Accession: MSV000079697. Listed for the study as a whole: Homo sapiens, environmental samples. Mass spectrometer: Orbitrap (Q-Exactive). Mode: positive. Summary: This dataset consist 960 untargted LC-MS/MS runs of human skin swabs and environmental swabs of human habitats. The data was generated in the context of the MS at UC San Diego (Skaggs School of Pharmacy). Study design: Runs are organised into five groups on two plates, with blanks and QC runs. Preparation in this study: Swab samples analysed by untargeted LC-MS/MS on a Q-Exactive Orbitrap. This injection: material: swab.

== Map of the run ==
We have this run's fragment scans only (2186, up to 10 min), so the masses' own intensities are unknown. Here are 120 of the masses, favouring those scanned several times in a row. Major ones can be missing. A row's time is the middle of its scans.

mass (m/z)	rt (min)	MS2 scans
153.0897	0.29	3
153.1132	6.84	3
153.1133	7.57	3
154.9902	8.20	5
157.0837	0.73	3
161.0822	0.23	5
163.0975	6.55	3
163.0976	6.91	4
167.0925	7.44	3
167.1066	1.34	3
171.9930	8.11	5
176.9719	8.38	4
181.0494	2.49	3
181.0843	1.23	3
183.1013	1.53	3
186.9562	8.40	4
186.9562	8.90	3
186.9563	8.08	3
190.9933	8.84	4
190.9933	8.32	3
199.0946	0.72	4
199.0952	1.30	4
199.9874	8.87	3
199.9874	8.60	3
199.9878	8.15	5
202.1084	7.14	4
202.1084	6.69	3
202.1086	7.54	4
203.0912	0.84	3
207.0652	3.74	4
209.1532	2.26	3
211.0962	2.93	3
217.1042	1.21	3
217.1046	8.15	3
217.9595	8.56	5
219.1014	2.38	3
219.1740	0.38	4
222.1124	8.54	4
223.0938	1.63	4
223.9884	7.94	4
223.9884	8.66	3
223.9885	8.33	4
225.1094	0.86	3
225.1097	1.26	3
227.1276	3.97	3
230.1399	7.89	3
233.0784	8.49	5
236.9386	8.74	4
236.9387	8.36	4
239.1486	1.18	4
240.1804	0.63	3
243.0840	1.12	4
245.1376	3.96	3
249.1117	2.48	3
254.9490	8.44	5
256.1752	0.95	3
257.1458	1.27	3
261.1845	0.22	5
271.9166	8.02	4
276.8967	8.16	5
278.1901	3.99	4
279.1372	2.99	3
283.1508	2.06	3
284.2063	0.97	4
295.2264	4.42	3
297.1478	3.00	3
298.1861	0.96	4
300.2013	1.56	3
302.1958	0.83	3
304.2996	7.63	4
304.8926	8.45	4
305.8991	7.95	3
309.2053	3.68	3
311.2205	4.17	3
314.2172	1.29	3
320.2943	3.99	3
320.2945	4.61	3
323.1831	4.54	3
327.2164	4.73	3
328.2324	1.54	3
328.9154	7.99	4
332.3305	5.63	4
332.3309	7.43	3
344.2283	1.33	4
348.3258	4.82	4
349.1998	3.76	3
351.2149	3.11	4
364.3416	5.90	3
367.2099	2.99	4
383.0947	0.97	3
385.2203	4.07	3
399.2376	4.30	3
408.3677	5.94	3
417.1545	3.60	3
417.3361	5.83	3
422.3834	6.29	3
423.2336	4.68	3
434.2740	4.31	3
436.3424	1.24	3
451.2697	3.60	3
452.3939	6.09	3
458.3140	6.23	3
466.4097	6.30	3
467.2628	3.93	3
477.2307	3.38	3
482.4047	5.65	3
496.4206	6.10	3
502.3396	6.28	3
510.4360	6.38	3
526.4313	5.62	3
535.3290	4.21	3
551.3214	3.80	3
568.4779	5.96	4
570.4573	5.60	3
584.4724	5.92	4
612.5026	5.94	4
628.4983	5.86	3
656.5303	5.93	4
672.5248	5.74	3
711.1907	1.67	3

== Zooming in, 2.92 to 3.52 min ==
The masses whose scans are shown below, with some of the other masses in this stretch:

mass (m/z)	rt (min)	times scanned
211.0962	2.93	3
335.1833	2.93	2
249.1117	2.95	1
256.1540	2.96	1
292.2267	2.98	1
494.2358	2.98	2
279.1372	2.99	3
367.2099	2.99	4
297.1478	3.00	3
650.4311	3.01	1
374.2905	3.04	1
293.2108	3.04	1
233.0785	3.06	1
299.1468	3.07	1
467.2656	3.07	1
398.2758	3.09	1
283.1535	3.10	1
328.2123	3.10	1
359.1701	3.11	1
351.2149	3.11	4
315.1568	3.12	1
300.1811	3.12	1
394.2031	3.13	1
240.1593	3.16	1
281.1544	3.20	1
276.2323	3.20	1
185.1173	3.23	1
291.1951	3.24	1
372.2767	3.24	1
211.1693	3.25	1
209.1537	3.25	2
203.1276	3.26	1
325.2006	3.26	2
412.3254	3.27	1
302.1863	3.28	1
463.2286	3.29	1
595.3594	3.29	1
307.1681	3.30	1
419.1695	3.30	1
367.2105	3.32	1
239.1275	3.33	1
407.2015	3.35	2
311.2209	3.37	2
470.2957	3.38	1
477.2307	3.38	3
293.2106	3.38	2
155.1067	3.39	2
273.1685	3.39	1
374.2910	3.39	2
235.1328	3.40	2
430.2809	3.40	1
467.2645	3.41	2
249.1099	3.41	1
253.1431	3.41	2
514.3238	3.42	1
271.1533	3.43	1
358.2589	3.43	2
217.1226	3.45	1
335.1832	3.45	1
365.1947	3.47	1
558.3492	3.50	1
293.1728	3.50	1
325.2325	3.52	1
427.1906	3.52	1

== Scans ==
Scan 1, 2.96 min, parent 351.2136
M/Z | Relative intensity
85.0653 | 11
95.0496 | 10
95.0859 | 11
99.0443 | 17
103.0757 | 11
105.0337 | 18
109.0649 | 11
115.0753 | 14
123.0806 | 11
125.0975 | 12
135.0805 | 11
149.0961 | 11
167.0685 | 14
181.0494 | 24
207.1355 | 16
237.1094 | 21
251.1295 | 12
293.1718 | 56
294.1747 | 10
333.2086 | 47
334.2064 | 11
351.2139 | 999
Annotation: The ion is C18H32NaO5+. A better scan would help confirm this.

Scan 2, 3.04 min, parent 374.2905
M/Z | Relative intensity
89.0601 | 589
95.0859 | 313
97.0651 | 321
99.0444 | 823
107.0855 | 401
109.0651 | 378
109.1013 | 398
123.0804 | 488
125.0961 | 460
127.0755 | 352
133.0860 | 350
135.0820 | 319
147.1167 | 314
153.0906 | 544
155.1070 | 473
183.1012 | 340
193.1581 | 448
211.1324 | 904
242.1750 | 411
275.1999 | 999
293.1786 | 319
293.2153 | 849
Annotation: Ion formula probably C20H40NO5+. This spectrum alone may not be enough to confirm it. Confidence 0.54.
Annotated peaks: 275.1999 = C18H27O2+; 242.1750 = C13H24NO3+ (loss of C7H16O2); 193.1581 = C13H21O+; 183.1012 = C10H15O3+; 155.1070 = C9H15O2+; 153.0906 = C9H13O2+; 147.1167 = C11H15+; 127.0755 = C7H11O2+; 125.0961 = C8H13O+; 123.0804 = C8H11O+; 109.1013 = C8H13+; 109.0651 = C7H9O+; 107.0855 = C8H11+; 99.0444 = C5H7O2+; 97.0651 = C6H9O+; 95.0859 = C7H11+

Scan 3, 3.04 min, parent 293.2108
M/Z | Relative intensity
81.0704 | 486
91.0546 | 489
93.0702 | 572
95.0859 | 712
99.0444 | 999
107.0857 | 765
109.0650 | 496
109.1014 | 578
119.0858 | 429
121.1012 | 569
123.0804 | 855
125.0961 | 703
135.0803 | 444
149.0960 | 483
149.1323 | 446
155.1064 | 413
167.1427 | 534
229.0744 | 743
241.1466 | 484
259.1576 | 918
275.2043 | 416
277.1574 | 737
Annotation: The ion is C18H29O3+. Confidence 0.98.
Annotated peaks: 167.1427 = C11H19O+ (loss of C7H10O2); 155.1064 = C9H15O2+ (loss of C9H14O); 149.1323 = C11H17+ (loss of C7H12O3); 149.0960 = C10H13O+ (loss of C8H16O2); 135.0803 = C9H11O+ (loss of C9H18O2); 125.0961 = C8H13O+ (loss of C10H16O2); 123.0804 = C8H11O+ (loss of C10H18O2); 121.1012 = C9H13+ (loss of C9H16O3); 119.0858 = C9H11+ (loss of C9H18O3); 109.1014 = C8H13+ (loss of C10H16O3); 109.0650 = C7H9O+ (loss of C11H20O2); 107.0857 = C8H11+ (loss of C10H18O3); 99.0444 = C5H7O2+ (loss of C13H22O); 95.0859 = C7H11+ (loss of C11H18O3); 93.0702 = C7H9+; 91.0546 = C7H7+; 81.0704 = C6H9+

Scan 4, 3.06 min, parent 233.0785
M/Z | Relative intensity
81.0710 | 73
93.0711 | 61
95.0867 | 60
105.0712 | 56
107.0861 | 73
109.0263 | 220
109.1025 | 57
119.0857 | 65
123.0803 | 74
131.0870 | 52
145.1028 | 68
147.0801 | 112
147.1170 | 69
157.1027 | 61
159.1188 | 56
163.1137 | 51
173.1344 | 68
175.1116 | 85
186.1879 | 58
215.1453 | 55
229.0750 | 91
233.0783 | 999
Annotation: Ion formula probably C11H14NaO4+. A better scan would help confirm this.

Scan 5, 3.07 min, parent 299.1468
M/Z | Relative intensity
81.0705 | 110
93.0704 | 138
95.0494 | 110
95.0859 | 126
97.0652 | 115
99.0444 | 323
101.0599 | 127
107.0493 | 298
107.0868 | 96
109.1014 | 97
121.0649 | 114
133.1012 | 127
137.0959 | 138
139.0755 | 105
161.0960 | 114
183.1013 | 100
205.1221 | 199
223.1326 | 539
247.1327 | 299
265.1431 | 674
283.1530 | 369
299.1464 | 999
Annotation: By mass alone: 121.0649 C8H9O+, 109.1014 C8H13+, 107.0493 C7H7O+, 101.0599 C5H9O2+, 99.0444 C5H7O2+, 97.0652 C6H9O+, 95.0859 C7H11+, 95.0494 C6H7O+, 93.0704 C7H9+, 81.0705 C6H9+. No formula scored well. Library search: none.

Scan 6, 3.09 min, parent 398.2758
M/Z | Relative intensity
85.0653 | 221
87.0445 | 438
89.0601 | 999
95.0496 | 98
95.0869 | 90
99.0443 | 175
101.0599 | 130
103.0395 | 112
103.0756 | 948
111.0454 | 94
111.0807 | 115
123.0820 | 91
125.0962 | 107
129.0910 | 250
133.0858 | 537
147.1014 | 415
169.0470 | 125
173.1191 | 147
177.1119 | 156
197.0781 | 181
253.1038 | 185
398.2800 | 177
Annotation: Ion formula probably C18H40NO8+. Confidence 0.63.
Ranked candidates for C18H36O8 [M+NH4]+: C=CCOCCOCCOCCOCCOCCOCCOCCOC: 10%; not listed: 90%
Annotated peaks: 177.1119 = C8H17O4+; 173.1191 = C12H15N+•; 147.1014 = C7H15O3+; 129.0910 = C7H13O2+; 125.0962 = C8H13O+; 111.0807 = C7H11O+; 103.0756 = C5H11O2+; 103.0395 = C4H7O3+; 101.0599 = C5H9O2+; 99.0443 = C5H7O2+; 95.0496 = C6H7O+; 89.0601 = C4H9O2+; 87.0445 = C4H7O2+; 85.0653 = C5H9O+

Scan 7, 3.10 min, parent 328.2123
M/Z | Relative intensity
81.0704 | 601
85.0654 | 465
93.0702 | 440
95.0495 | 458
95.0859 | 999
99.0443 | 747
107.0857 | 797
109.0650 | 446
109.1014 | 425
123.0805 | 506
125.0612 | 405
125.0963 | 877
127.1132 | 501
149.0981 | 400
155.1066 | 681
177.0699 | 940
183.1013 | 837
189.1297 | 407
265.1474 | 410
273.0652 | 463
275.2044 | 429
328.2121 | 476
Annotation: By mass alone: 125.0963 C8H13O+, 123.0805 C8H11O+, 109.1014 C8H13+, 109.0650 C7H9O+, 107.0857 C8H11+, 99.0443 C5H7O2+, 95.0859 C7H11+, 95.0495 C6H7O+, 93.0702 C7H9+, 85.0654 C5H9O+, 81.0704 C6H9+. No formula scored well. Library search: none.

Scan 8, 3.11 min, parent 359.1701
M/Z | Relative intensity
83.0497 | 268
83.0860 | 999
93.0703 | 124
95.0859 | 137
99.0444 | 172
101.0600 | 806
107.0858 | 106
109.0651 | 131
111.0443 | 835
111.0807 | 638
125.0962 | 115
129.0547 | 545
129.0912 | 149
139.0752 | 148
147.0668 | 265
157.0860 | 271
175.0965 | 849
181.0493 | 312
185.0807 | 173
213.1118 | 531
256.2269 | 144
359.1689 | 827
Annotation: Ion formula probably C17H27O8+. A better scan would help confirm this. Confidence 0.76.
Annotated peaks: 359.1689 = C17H27O8+ precursor; 213.1118 = C11H17O4+ (loss of C6H10O4); 185.0807 = C9H13O4+ (loss of C8H14O4); 181.0493 = C9H9O4+ (loss of C8H18O4); 175.0965 = C8H15O4+ (loss of C9H12O4); 157.0860 = C8H13O3+; 139.0752 = C8H11O2+; 129.0912 = C7H13O2+; 129.0547 = C6H9O3+; 125.0962 = C8H13O+; 111.0807 = C7H11O+; 111.0443 = C6H7O2+; 109.0651 = C7H9O+; 107.0858 = C8H11+; 101.0600 = C5H9O2+; 99.0444 = C5H7O2+; 95.0859 = C7H11+; 93.0703 = C7H9+; 83.0860 = C6H11+; 83.0497 = C5H7O+

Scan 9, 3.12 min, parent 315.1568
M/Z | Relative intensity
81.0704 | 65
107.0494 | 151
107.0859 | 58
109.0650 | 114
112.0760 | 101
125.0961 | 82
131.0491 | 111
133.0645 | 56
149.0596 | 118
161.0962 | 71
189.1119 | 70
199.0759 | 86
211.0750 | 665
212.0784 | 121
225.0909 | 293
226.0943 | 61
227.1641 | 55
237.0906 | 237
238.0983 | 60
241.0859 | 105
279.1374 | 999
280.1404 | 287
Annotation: Ion formula probably C19H23O4+. A better scan would help confirm this. Confidence 0.53.
Ranked candidates for C19H22O4 [M+H]+: Oc1ccc2cc1Oc1ccc(cc1)CCC(O)CC(O)CC2: 14%; not listed: 86%
Annotated peaks: 279.1374 = C19H19O2+ (loss of 2 H2O); 241.0859 = C15H13O3+ (loss of C4H10O); 237.0906 = C16H13O2+; 225.0909 = C15H13O2+ (loss of C4H10O2); 211.0750 = C14H11O2+ (loss of C5H12O2); 199.0759 = C13H11O2+ (loss of C6H12O2); 189.1119 = C9H17O4+ (loss of C10H6); 161.0962 = C11H13O+ (loss of C8H10O3); 149.0596 = C9H9O2+ (loss of C10H14O2); 133.0645 = C9H9O+ (loss of C10H14O3); 131.0491 = C9H7O+ (loss of C10H16O3); 125.0961 = C8H13O+ (loss of C11H10O3); 109.0650 = C7H9O+; 107.0859 = C8H11+; 107.0494 = C7H7O+; 81.0704 = C6H9+

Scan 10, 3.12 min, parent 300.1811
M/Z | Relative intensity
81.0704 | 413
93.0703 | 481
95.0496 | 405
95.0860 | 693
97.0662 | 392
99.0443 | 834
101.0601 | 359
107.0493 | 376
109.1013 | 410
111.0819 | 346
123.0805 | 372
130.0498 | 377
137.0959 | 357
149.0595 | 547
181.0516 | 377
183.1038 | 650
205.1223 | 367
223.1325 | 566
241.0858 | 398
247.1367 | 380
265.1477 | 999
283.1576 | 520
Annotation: The ion is C15H26NO5+.

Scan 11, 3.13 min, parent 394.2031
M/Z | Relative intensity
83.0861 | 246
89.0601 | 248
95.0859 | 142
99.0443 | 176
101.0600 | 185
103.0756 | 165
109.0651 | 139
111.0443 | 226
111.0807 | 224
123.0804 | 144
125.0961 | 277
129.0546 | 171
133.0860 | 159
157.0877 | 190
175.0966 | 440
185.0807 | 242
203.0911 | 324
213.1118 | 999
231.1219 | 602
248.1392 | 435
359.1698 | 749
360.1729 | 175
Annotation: By mass alone: 111.0807 C7H11O+, 111.0443 C6H7O2+, 109.0651 C7H9O+, 103.0756 C5H11O2+, 101.0600 C5H9O2+, 99.0443 C5H7O2+, 95.0859 C7H11+, 89.0601 C4H9O2+, 83.0861 C6H11+. No formula scored well. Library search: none.

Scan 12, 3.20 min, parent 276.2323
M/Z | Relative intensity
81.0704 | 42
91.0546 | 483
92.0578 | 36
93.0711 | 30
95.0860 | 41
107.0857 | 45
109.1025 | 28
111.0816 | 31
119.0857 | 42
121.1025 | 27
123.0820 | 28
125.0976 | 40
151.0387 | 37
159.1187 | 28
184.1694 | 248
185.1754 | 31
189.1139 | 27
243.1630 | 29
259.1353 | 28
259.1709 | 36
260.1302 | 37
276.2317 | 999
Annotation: Ion formula probably C18H30NO+. Another ion of the same compound would help confirm this. Confidence 0.73.
Annotated peaks: 276.2317 = C18H30NO+ precursor; 184.1694 = C11H22NO+ (loss of C7H8); 119.0857 = C9H11+ (loss of C9H19NO); 107.0857 = C8H11+ (loss of C10H19NO); 95.0860 = C7H11+ (loss of C11H19NO); 91.0546 = C7H7+ (loss of C11H23NO); 81.0704 = C6H9+ (loss of C12H21NO)

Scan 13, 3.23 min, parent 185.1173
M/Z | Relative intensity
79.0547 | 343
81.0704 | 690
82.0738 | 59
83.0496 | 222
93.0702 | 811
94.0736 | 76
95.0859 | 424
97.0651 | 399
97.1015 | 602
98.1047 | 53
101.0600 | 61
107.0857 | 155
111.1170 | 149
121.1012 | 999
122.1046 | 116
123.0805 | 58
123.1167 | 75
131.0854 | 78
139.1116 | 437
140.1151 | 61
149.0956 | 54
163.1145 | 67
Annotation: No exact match. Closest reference: Allyl hexanoate, C=CCOC(=O)CCCCC ([M+H]+ 157.1223), shifted by +27.9949 (+CO). Formula C10H16O3, [M+H]+. The formula is firmer than the structure.
Annotated peaks: 149.0956 = C10H13O+ (loss of 2 H2O); 139.1116 = C9H15O+ (loss of CH2O2); 123.0805 = C8H11O+ (loss of C2H6O2); 121.1012 = C9H13+ (loss of CH2O2 + H2O); 111.1170 = C8H15+ (loss of C2H2O3); 101.0600 = C5H9O2+ (loss of C5H8O); 97.1015 = C7H13+ (loss of C3H4O3); 97.0651 = C6H9O+ (loss of C4H8O2); 95.0859 = C7H11+ (loss of C3H6O3); 93.0702 = C7H9+ (loss of C3H8O3); 83.0496 = C5H7O+ (loss of C5H10O2); 81.0704 = C6H9+ (loss of C4H8O3); 79.0547 = C6H7+ (loss of C4H10O3)

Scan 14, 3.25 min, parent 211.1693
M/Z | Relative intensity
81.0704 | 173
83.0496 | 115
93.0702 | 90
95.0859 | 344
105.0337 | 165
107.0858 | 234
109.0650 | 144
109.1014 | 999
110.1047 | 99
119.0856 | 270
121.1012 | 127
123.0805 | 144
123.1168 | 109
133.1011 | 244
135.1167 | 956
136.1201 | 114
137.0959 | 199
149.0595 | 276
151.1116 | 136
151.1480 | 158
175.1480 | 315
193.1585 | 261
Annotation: The ion is C13H23O2+. Confidence 1.00.
Annotated peaks: 193.1585 = C13H21O+ (loss of H2O); 175.1480 = C13H19+ (loss of 2 H2O); 151.1480 = C11H19+ (loss of C2H4O2); 151.1116 = C10H15O+ (loss of C3H8O); 137.0959 = C9H13O+ (loss of C4H10O); 135.1167 = C10H15+ (loss of C3H8O2); 123.1168 = C9H15+ (loss of C4H8O2); 123.0805 = C8H11O+ (loss of C5H12O); 121.1012 = C9H13+ (loss of C4H10O2); 109.1014 = C8H13+ (loss of C5H10O2); 109.0650 = C7H9O+ (loss of C6H14O); 107.0858 = C8H11+ (loss of C5H12O2); 95.0859 = C7H11+ (loss of C6H12O2); 93.0702 = C7H9+ (loss of C6H14O2); 83.0496 = C5H7O+ (loss of C8H16O); 81.0704 = C6H9+ (loss of C7H14O2)

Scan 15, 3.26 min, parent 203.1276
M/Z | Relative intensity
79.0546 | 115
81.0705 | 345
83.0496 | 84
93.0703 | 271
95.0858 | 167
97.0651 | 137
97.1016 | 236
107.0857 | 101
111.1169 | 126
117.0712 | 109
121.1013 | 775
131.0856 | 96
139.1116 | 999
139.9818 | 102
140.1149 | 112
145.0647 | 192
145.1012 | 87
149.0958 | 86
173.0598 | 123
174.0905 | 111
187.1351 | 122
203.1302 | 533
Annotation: Level 3: C10H18O4 | [M+H]+ | Sebacic acid or isomer | O=C(O)CCCCCCCCC(=O)O. (Fatty Acyls).
Annotated peaks: 203.1302 = C10H19O4+ precursor; 149.0958 = C10H13O+ (loss of 3 H2O); 139.1116 = C9H15O+ (loss of CH2O2 + H2O); 131.0856 = C10H11+; 121.1013 = C9H13+; 111.1169 = C8H15+ (loss of C2H4O4); 107.0857 = C8H11+; 97.1016 = C7H13+ (loss of C3H6O4); 97.0651 = C6H9O+ (loss of C4H10O3); 95.0858 = C7H11+ (loss of C3H8O4); 93.0703 = C7H9+; 83.0496 = C5H7O+ (loss of C5H12O3); 81.0705 = C6H9+ (loss of C4H10O4); 79.0546 = C6H7+

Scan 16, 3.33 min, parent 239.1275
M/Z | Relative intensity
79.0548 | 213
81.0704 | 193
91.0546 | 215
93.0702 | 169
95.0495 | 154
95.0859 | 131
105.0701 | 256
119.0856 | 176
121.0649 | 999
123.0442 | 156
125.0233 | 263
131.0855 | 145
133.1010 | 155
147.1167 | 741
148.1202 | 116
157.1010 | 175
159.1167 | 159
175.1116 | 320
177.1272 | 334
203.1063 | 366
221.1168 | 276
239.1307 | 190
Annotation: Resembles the [M+H]+ spectrum of Burrodin (C=C1C(=O)OC2CC(C)C3C(O)CC(=O)C3(C)CC12, m/z 265.1434); the precursor differs by -C2H2. Likely C13H18O4, observed as [M+H]+. The formula is firmer than the structure.
Annotated peaks: 239.1307 = C13H19O4+ precursor; 221.1168 = C13H17O3+ (loss of H2O); 203.1063 = C13H15O2+ (loss of 2 H2O); 177.1272 = C12H17O+ (loss of CH2O3); 175.1116 = C12H15O+ (loss of CH2O2 + H2O); 159.1167 = C12H15+ (loss of CH4O4); 157.1010 = C12H13+; 147.1167 = C11H15+ (loss of C2H4O4); 131.0855 = C10H11+ (loss of C3H8O4); 121.0649 = C8H9O+ (loss of C5H10O3); 119.0856 = C9H11+ (loss of C4H8O4); 105.0701 = C8H9+ (loss of C5H10O4); 95.0859 = C7H11+ (loss of C6H8O4); 95.0495 = C6H7O+ (loss of C7H12O3); 93.0702 = C7H9+ (loss of C6H10O4); 91.0546 = C7H7+ (loss of C6H12O4); 81.0704 = C6H9+ (loss of C7H10O4); 79.0548 = C6H7+ (loss of C7H12O4)

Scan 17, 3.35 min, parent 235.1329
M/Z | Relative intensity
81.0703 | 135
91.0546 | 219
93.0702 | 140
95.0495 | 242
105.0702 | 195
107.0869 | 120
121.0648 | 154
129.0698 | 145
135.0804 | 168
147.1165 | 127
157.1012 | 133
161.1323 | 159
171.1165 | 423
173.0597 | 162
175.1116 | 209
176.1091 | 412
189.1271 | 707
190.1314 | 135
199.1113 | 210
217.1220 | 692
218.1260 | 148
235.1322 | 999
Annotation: The ion is C14H19O3+. Confidence 1.00.
Annotated peaks: 235.1322 = C14H19O3+ precursor; 217.1220 = C14H17O2+ (loss of H2O); 199.1113 = C14H15O+ (loss of 2 H2O); 189.1271 = C13H17O+ (loss of CH2O2); 175.1116 = C12H15O+ (loss of C2H4O2); 173.0597 = C11H9O2+; 171.1165 = C13H15+ (loss of CH2O2 + H2O); 161.1323 = C12H17+ (loss of C2H2O3); 157.1012 = C12H13+ (loss of C2H6O3); 147.1165 = C11H15+ (loss of C3H4O3); 135.0804 = C9H11O+ (loss of C5H8O2); 129.0698 = C10H9+ (loss of C4H10O3); 121.0648 = C8H9O+ (loss of C6H10O2); 105.0702 = C8H9+ (loss of C6H10O3); 95.0495 = C6H7O+ (loss of C8H12O2); 93.0702 = C7H9+ (loss of C7H10O3); 91.0546 = C7H7+ (loss of C7H12O3); 81.0703 = C6H9+ (loss of C8H10O3)

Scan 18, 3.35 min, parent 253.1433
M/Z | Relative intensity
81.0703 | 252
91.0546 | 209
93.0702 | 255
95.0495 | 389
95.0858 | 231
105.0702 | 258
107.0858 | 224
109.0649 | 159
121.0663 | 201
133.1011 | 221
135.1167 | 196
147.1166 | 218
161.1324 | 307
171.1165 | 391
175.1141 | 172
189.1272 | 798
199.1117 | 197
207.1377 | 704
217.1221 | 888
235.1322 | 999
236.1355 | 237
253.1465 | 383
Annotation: Likely formula C14H20O4 ([M+H]+, ion C14H21O4+). Confidence 0.92.
Annotated peaks: 253.1465 = C14H21O4+ precursor; 235.1322 = C14H19O3+ (loss of H2O); 217.1221 = C14H17O2+ (loss of 2 H2O); 207.1377 = C13H19O2+ (loss of CH2O2); 199.1117 = C14H15O+ (loss of 3 H2O); 189.1272 = C13H17O+ (loss of CH2O2 + H2O); 171.1165 = C13H15+; 161.1324 = C12H17+ (loss of C2H4O4); 147.1166 = C11H15+ (loss of C3H6O4); 135.1167 = C10H15+ (loss of C4H6O4); 109.0649 = C7H9O+ (loss of C7H12O3); 107.0858 = C8H11+ (loss of C6H10O4); 105.0702 = C8H9+ (loss of C6H12O4); 95.0858 = C7H11+ (loss of C7H10O4); 95.0495 = C6H7O+ (loss of C8H14O3); 93.0702 = C7H9+ (loss of C7H12O4); 91.0546 = C7H7+ (loss of C7H14O4); 81.0703 = C6H9+ (loss of C8H12O4)

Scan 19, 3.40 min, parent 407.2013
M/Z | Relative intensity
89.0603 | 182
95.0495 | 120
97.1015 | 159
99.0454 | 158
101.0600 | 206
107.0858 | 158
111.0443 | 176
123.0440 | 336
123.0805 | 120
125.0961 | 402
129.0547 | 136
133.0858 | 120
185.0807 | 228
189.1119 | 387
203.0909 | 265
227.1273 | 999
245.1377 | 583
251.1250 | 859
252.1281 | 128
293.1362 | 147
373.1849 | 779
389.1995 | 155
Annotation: By mass alone: 129.0547 C6H9O3+, 125.0961 C8H13O+, 111.0443 C6H7O2+, 107.0858 C8H11+, 101.0600 C5H9O2+, 97.1015 C7H13+, 95.0495 C6H7O+, 89.0603 C4H9O2+. No formula scored well. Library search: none.

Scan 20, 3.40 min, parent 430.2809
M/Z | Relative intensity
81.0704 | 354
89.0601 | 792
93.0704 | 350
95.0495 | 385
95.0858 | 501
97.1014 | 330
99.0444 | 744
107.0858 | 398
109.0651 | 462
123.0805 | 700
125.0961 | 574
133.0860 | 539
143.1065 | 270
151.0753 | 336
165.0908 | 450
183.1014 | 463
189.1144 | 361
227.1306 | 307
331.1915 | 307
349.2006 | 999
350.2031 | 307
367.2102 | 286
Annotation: Ion formula probably C22H40NO7+. A better scan would help confirm this. Confidence 0.89.
Annotated peaks: 367.2102 = C20H31O6+; 349.2006 = C20H29O5+; 331.1915 = C20H27O4+; 227.1306 = C15H17NO+•; 189.1144 = C12H15NO+•; 183.1014 = C10H15O3+; 165.0908 = C10H13O2+; 151.0753 = C9H11O2+; 143.1065 = C8H15O2+; 125.0961 = C8H13O+; 123.0805 = C8H11O+; 109.0651 = C7H9O+; 107.0858 = C8H11+; 99.0444 = C5H7O2+; 97.1014 = C7H13+; 95.0858 = C7H11+; 95.0495 = C6H7O+; 93.0704 = C7H9+; 89.0601 = C4H9O2+; 81.0704 = C6H9+

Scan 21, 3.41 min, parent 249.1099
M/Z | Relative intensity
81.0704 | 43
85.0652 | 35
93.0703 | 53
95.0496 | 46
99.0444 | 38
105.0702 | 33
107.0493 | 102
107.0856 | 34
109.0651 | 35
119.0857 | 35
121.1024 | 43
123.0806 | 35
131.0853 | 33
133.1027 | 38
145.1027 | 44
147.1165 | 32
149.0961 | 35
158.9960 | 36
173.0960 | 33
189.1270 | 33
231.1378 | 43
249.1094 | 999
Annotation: The ion is C12H18NaO4+. A better scan would help confirm this.

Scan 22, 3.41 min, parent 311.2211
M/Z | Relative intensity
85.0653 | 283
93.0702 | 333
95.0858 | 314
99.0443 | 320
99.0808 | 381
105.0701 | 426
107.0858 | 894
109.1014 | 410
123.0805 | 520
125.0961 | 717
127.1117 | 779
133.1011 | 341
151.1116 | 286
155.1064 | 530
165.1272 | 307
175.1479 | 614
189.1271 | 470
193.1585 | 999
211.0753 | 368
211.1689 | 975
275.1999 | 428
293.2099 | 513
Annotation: The ion is C18H31O4+. Confidence 1.00.
Annotated peaks: 293.2099 = C18H29O3+ (loss of H2O); 275.1999 = C18H27O2+ (loss of 2 H2O); 211.1689 = C13H23O2+ (loss of C5H8O2); 193.1585 = C13H21O+ (loss of C5H10O3); 175.1479 = C13H19+ (loss of C5H12O4); 165.1272 = C11H17O+ (loss of C7H14O3); 155.1064 = C9H15O2+ (loss of C9H16O2); 151.1116 = C10H15O+ (loss of C8H16O3); 127.1117 = C8H15O+ (loss of C10H16O3); 125.0961 = C8H13O+ (loss of C10H18O3); 123.0805 = C8H11O+ (loss of C10H20O3); 109.1014 = C8H13+; 107.0858 = C8H11+; 105.0701 = C8H9+; 99.0808 = C6H11O+; 99.0443 = C5H7O2+; 95.0858 = C7H11+; 93.0702 = C7H9+; 85.0653 = C5H9O+

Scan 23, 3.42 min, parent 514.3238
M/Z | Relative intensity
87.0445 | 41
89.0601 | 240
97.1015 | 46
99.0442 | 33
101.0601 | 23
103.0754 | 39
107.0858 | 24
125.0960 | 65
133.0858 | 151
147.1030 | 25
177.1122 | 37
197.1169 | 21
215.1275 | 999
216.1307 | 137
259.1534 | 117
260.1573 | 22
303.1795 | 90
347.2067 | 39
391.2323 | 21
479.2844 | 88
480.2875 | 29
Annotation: Likely formula C23H44O11 ([M+NH4]+, ion C23H48NO11+). Confidence 0.80.
Annotated peaks: 479.2844 = C23H43O10+ (loss of H2O + NH3); 259.1534 = C13H23O5+; 215.1275 = C11H19O4+; 125.0960 = C8H13O+; 97.1015 = C7H13+; 89.0601 = C4H9O2+; 87.0445 = C4H7O2+

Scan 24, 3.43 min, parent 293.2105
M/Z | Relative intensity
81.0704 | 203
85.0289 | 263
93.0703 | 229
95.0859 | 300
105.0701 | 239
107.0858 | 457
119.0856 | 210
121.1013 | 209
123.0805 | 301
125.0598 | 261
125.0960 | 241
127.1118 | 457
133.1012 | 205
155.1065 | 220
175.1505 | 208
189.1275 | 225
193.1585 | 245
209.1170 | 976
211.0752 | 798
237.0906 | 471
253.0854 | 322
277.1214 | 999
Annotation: The ion is C18H29O3+. Confidence 0.98.
Annotated peaks: 209.1170 = C12H17O3+ (loss of C6H12); 193.1585 = C13H21O+ (loss of C5H8O2); 189.1275 = C13H17O+ (loss of C5H12O2); 155.1065 = C9H15O2+ (loss of C9H14O); 127.1118 = C8H15O+ (loss of C10H14O2); 125.0960 = C8H13O+ (loss of C10H16O2); 125.0598 = C7H9O2+ (loss of C11H20O); 123.0805 = C8H11O+ (loss of C10H18O2); 121.1013 = C9H13+ (loss of C9H16O3); 119.0856 = C9H11+ (loss of C9H18O3); 107.0858 = C8H11+ (loss of C10H18O3); 105.0701 = C8H9+ (loss of C10H20O3); 95.0859 = C7H11+ (loss of C11H18O3); 93.0703 = C7H9+; 85.0289 = C4H5O2+; 81.0704 = C6H9+

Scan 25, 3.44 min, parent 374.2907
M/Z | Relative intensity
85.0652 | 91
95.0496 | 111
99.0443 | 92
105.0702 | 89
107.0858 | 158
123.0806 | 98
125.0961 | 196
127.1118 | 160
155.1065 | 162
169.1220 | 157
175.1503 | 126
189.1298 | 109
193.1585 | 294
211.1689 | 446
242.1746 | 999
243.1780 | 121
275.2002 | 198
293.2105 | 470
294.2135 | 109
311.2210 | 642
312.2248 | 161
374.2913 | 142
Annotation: Ion formula probably C20H40NO5+. Confidence 0.75.
Annotated peaks: 374.2913 = C20H40NO5+ precursor; 311.2210 = C18H31O4+; 293.2105 = C18H29O3+; 275.2002 = C18H27O2+; 242.1746 = C13H24NO3+ (loss of C7H16O2); 211.1689 = C13H23O2+ (loss of C7H17NO3); 193.1585 = C13H21O+; 169.1220 = C10H17O2+; 155.1065 = C9H15O2+; 127.1118 = C8H15O+; 125.0961 = C8H13O+; 123.0806 = C8H11O+; 107.0858 = C8H11+; 105.0702 = C8H9+; 99.0443 = C5H7O2+; 95.0496 = C6H7O+; 85.0652 = C5H9O+

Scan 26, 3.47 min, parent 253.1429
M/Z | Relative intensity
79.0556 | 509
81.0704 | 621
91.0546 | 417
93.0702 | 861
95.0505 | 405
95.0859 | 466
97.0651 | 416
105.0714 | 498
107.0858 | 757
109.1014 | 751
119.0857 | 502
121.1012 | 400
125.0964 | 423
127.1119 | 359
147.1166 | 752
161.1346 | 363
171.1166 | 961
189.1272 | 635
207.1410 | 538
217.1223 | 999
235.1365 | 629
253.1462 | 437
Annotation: The ion is C14H21O4+. Confidence 1.00.
Annotated peaks: 253.1462 = C14H21O4+ precursor; 217.1223 = C14H17O2+ (loss of 2 H2O); 189.1272 = C13H17O+ (loss of CH2O2 + H2O); 171.1166 = C13H15+; 147.1166 = C11H15+ (loss of C3H6O4); 127.1119 = C8H15O+ (loss of C6H6O3); 125.0964 = C8H13O+ (loss of C6H8O3); 121.1012 = C9H13+ (loss of C5H8O4); 119.0857 = C9H11+ (loss of C5H10O4); 109.1014 = C8H13+ (loss of C6H8O4); 107.0858 = C8H11+ (loss of C6H10O4); 97.0651 = C6H9O+ (loss of C8H12O3); 95.0859 = C7H11+ (loss of C7H10O4); 93.0702 = C7H9+ (loss of C7H12O4); 91.0546 = C7H7+ (loss of C7H14O4); 81.0704 = C6H9+ (loss of C8H12O4)

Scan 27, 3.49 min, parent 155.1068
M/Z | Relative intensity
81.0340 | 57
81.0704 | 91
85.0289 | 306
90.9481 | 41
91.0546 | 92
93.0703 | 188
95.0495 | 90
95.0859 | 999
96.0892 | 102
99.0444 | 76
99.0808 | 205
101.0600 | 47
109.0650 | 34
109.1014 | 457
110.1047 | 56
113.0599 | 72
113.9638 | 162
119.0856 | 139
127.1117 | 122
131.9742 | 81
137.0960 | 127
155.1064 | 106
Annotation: The ion is C9H15O2+. Confidence 1.00.
Annotated peaks: 155.1064 = C9H15O2+ precursor; 137.0960 = C9H13O+ (loss of H2O); 127.1117 = C8H15O+ (loss of CO); 119.0856 = C9H11+ (loss of 2 H2O); 113.0599 = C6H9O2+ (loss of C3H6); 109.1014 = C8H13+ (loss of CH2O2); 101.0600 = C5H9O2+ (loss of C4H6); 99.0808 = C6H11O+ (loss of C3H4O); 99.0444 = C5H7O2+ (loss of C4H8); 95.0859 = C7H11+ (loss of C2H4O2); 95.0495 = C6H7O+ (loss of C3H8O); 93.0703 = C7H9+ (loss of C2H6O2); 91.0546 = C7H7+; 85.0289 = C4H5O2+ (loss of C5H10); 81.0704 = C6H9+ (loss of C3H6O2); 81.0340 = C5H5O+ (loss of C4H10O)

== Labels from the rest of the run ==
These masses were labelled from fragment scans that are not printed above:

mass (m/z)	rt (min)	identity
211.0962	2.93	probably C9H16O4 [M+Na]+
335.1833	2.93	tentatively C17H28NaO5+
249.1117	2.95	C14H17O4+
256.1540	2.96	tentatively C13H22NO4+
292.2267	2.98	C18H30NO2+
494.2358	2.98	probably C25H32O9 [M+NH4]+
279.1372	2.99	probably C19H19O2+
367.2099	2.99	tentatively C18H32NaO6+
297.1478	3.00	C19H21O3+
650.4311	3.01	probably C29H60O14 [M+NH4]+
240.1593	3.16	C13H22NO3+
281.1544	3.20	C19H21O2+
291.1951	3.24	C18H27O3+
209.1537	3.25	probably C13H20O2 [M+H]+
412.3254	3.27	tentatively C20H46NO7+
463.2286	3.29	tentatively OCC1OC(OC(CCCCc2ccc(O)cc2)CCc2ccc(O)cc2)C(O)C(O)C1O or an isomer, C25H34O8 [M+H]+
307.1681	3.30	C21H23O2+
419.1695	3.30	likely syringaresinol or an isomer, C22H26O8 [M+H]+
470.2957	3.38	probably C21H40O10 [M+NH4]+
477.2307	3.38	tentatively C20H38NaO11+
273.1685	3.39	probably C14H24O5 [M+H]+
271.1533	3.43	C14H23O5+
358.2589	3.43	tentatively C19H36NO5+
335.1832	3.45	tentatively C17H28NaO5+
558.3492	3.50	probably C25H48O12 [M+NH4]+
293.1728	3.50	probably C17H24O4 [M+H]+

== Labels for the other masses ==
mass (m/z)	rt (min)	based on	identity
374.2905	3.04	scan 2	tentatively C20H40NO5+
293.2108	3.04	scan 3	C18H29O3+
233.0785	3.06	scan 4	tentatively C11H14NaO4+
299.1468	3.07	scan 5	not assigned
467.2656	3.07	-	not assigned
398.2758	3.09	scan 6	tentatively C18H40NO8+
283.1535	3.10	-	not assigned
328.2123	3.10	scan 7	not assigned
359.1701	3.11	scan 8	tentatively C17H27O8+
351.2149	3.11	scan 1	probably C18H32NaO5+
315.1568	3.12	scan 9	tentatively C19H23O4+
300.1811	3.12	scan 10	probably C15H26NO5+
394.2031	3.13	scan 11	not assigned
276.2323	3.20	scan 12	tentatively C18H30NO+
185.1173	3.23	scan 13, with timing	probably [M+H-H2O]+ of the molecule that gives 203.1276 (tentatively Sebacic acid or an isomer)
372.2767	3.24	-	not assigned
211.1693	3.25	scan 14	C13H23O2+
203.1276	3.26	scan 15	tentatively Sebacic acid or an isomer, C10H18O4 [M+H]+
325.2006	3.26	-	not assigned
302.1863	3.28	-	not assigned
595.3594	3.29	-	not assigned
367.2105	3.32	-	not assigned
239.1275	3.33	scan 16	probably C13H18O4 [M+H]+
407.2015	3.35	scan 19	not assigned
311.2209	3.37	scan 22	C18H31O4+
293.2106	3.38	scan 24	C18H29O3+
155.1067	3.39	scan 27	C9H15O2+
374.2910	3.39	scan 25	tentatively C20H40NO5+
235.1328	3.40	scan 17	C14H19O3+
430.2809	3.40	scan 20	tentatively C22H40NO7+
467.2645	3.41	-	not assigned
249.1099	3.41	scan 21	probably C12H18NaO4+
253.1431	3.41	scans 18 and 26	probably C14H20O4 [M+H]+
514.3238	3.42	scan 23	probably C23H44O11 [M+NH4]+
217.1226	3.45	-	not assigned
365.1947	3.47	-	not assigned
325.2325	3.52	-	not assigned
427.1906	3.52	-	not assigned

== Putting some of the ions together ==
- At 3.26 min, 2 masses probably come from one molecule, tentatively Sebacic acid or an isomer (C10H18O4): 203.1276 [M+H]+ and 185.1173 [M+H-H2O]+.